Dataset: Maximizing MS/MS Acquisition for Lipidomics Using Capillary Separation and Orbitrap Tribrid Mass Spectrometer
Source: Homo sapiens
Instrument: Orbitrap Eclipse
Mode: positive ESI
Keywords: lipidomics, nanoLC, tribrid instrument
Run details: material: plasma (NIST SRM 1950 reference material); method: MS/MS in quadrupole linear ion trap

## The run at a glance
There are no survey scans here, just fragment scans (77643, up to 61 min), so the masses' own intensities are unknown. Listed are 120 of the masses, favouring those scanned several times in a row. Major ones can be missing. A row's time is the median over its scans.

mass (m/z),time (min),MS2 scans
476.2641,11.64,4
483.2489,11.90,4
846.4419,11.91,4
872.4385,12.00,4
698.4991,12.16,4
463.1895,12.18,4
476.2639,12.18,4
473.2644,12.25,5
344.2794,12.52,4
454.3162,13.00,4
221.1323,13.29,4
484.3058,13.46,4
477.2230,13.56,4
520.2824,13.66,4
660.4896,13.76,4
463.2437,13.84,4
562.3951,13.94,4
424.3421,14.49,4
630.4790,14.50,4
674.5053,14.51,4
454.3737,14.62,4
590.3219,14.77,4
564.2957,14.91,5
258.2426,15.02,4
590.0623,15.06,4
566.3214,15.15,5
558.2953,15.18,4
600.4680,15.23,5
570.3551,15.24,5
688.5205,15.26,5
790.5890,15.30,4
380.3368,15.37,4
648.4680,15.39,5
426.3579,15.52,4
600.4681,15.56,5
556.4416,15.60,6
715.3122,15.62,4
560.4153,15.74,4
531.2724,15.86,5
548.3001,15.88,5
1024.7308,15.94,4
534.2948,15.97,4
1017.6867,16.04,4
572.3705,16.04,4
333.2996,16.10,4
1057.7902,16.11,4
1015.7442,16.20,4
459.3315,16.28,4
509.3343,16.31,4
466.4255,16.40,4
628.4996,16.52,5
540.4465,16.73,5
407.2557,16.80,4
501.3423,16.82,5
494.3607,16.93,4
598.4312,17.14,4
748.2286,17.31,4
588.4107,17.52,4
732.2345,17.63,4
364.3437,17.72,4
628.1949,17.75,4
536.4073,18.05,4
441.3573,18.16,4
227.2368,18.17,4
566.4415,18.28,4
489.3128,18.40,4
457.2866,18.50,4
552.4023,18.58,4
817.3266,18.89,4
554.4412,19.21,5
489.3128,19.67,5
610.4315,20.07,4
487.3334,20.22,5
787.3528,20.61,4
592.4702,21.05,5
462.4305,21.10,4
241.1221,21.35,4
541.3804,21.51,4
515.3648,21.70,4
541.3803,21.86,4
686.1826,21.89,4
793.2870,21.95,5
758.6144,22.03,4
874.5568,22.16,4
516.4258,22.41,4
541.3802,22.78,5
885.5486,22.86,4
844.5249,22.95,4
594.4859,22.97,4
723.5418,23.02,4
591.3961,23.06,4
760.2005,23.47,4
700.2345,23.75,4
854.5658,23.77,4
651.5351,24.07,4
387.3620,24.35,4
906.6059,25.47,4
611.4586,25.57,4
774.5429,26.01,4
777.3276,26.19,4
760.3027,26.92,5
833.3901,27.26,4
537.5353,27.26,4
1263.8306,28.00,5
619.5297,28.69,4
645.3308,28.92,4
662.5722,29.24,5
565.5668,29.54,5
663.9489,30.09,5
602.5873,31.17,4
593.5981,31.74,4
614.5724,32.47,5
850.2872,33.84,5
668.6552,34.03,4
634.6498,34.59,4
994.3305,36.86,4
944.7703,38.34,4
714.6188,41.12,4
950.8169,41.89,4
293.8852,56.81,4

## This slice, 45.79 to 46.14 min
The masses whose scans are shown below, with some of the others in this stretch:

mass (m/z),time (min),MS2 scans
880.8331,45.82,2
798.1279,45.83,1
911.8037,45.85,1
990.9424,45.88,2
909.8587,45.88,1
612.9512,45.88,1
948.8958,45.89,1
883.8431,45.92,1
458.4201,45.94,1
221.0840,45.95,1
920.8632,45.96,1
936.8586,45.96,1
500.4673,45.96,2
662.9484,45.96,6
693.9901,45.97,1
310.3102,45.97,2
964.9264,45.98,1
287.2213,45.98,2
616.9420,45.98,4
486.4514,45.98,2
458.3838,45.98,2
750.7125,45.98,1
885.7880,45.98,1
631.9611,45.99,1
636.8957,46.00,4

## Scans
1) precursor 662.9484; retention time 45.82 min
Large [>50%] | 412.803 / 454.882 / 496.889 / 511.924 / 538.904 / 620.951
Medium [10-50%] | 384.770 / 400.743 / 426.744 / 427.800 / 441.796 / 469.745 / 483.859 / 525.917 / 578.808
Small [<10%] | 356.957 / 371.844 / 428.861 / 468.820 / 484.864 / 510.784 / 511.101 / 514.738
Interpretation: Reads as inorganic or metal-containing ion.

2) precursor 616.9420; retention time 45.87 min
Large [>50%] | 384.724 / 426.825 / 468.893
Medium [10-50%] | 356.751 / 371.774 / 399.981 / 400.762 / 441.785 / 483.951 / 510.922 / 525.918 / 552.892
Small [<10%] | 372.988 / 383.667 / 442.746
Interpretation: Reads as inorganic or metal-containing ion.

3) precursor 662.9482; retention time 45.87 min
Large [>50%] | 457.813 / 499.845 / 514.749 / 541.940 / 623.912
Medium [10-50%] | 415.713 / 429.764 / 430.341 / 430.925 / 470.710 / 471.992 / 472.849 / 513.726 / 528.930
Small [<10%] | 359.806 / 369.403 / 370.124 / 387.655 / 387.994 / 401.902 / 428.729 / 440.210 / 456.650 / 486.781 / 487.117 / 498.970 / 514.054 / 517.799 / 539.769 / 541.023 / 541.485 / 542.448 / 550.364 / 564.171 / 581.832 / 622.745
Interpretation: Reads as inorganic or metal-containing ion.

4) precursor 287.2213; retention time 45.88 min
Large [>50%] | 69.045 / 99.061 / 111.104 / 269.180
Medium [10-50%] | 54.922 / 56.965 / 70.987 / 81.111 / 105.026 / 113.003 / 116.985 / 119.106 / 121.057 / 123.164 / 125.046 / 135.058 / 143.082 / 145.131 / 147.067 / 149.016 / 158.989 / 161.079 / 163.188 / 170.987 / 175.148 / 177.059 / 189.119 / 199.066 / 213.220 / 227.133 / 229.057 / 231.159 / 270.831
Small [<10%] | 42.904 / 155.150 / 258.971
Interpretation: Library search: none. No formula scored well. Losses from the precursor: C4H8 to 231.159, C2H2O3 to 213.220.

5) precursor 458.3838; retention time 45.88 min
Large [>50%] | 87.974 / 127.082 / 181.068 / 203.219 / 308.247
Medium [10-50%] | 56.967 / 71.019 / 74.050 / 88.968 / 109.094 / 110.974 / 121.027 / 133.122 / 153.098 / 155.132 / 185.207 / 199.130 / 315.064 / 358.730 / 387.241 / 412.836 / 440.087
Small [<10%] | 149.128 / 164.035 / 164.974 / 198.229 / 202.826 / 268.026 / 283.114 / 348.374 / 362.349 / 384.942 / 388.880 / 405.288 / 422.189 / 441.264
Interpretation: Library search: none. No formula scored well.

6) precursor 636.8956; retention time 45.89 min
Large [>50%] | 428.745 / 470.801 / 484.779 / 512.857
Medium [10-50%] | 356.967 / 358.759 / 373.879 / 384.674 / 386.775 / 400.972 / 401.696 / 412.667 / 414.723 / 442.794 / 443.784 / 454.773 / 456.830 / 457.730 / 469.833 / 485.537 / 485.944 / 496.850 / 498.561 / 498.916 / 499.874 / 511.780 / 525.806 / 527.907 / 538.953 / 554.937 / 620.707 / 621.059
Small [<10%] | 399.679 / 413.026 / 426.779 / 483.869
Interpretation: Reads as inorganic or metal-containing ion.

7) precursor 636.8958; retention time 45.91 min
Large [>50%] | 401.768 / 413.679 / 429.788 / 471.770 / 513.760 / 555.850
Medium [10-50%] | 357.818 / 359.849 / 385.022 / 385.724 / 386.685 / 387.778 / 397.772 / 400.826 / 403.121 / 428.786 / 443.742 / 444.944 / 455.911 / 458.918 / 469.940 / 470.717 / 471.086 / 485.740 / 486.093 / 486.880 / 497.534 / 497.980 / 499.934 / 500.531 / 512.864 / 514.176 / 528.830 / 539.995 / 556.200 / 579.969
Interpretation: Reads as inorganic or metal-containing ion.

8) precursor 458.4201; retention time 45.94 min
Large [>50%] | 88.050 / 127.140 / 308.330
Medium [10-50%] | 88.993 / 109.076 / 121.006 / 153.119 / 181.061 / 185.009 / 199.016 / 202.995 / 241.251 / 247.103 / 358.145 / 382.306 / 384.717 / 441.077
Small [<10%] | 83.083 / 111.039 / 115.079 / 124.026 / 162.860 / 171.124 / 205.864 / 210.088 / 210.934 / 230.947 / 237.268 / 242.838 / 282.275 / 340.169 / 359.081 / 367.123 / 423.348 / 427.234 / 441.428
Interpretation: Ion formula probably C27H56NO4+. Some main peaks are unassigned, so the spectrum may be mixed.

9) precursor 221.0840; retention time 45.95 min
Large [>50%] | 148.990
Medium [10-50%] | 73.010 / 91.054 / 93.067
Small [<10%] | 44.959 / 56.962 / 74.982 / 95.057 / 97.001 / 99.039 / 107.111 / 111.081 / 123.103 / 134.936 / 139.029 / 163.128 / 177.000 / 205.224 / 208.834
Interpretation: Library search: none. Tentative formulas, best first: C9H17O4S+ 0.14.

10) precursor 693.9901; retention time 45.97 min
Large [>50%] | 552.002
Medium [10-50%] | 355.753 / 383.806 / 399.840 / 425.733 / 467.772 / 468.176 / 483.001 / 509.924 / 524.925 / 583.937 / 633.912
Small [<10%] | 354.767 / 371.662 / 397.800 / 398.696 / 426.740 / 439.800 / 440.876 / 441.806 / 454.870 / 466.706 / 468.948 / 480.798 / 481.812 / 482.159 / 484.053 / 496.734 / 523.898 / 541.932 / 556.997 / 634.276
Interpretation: Reads as inorganic or metal-containing ion.

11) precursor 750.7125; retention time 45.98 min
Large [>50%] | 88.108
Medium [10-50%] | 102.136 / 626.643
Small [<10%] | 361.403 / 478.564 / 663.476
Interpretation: Ion formula probably C51H92NO2+. Some main peaks are unassigned, so the spectrum may be mixed.

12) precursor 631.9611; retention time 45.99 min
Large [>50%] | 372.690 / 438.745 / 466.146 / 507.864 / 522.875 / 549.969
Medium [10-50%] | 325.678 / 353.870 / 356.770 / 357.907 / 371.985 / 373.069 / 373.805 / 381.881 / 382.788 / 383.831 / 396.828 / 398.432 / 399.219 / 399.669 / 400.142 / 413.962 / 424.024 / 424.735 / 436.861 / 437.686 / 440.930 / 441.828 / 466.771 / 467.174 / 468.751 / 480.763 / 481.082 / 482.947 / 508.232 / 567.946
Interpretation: Reads as inorganic or metal-containing ion.

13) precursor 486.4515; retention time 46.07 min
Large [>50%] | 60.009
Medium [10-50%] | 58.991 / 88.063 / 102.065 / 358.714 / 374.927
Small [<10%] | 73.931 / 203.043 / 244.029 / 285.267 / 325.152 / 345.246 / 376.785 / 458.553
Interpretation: Ion formula probably C29H60NO4+. This scan alone may not settle the call.

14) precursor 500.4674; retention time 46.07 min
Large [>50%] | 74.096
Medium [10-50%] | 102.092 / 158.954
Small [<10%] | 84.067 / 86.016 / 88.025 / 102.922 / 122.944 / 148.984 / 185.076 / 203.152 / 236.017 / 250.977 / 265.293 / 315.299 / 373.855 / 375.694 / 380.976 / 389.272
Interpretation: Ion formula probably C30H62NO4+.
Assigned peaks:
- 74.096 C4H12N+

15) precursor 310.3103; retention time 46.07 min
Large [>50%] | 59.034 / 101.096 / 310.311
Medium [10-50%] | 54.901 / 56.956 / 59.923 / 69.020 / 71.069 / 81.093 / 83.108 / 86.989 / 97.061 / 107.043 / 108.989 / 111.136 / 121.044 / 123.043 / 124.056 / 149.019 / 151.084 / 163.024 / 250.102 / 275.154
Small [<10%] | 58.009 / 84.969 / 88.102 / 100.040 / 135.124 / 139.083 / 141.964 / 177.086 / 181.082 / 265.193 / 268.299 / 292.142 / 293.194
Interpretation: Ion formula probably C20H40NO+. Some main peaks are unassigned, so the spectrum may be mixed.

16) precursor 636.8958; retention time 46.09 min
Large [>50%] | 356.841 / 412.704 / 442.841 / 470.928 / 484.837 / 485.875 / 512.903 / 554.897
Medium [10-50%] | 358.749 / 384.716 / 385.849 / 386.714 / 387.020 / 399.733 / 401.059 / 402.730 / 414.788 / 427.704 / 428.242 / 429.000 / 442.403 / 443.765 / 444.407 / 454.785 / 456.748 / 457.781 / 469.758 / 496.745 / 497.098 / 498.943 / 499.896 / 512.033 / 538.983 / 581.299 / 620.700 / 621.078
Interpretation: Reads as inorganic or metal-containing ion.

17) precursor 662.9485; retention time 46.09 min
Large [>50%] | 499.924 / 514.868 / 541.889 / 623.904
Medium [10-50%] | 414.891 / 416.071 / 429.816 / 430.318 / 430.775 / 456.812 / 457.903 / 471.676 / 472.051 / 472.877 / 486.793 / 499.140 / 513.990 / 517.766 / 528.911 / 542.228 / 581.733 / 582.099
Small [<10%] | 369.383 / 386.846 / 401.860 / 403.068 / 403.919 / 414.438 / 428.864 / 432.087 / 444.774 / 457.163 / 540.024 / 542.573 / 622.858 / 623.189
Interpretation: Reads as inorganic or metal-containing ion.

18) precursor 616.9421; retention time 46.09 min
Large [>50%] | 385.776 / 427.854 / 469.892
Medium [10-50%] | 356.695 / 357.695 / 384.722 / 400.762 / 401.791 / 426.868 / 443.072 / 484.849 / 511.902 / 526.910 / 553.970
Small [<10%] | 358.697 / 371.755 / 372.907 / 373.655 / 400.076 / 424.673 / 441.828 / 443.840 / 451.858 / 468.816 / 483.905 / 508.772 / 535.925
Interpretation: Reads as inorganic or metal-containing ion.

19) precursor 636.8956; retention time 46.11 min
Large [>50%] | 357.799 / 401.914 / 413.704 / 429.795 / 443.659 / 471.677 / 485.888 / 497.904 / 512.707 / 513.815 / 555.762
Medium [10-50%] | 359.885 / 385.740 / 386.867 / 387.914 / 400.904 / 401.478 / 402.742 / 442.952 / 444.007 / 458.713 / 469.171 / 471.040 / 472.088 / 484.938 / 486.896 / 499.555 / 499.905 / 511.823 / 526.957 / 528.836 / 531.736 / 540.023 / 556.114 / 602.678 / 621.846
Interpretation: Reads as inorganic or metal-containing ion.

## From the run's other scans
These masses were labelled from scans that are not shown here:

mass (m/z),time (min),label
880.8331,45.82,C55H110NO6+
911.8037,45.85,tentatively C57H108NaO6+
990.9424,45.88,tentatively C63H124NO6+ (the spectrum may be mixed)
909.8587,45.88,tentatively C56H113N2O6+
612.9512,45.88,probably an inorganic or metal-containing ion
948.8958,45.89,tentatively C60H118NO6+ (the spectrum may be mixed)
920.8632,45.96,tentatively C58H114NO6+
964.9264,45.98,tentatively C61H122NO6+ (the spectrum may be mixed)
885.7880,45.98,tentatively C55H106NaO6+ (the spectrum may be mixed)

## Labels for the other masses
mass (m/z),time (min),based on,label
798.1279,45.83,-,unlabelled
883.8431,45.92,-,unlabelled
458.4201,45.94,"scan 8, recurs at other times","tentatively C27H56NO4+ (the spectrum may be mixed) (perhaps background, or a peak's tail)"
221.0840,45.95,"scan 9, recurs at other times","unlabelled (perhaps background, or a peak's tail)"
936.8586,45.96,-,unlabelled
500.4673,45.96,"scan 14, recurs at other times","tentatively C30H62NO4+ (perhaps background, or a peak's tail)"
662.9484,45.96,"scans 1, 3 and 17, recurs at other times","probably an inorganic or metal-containing ion (perhaps background, or a peak's tail)"
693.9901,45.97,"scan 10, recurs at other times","probably an inorganic or metal-containing ion (perhaps background, or a peak's tail)"
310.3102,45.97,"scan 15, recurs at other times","tentatively C20H40NO+ (the spectrum may be mixed) (perhaps background, or a peak's tail)"
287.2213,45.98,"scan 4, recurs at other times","unlabelled (perhaps background, or a peak's tail)"
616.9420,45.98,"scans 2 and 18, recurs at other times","probably an inorganic or metal-containing ion (perhaps background, or a peak's tail)"
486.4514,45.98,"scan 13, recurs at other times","tentatively C29H60NO4+ (perhaps background, or a peak's tail)"
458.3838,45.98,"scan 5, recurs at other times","unlabelled (perhaps background, or a peak's tail)"
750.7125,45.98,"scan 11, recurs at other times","tentatively C51H92NO2+ (the spectrum may be mixed) (perhaps background, or a peak's tail)"
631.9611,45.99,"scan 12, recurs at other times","probably an inorganic or metal-containing ion (perhaps background, or a peak's tail)"
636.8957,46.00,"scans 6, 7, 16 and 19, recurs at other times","probably an inorganic or metal-containing ion (perhaps background, or a peak's tail)"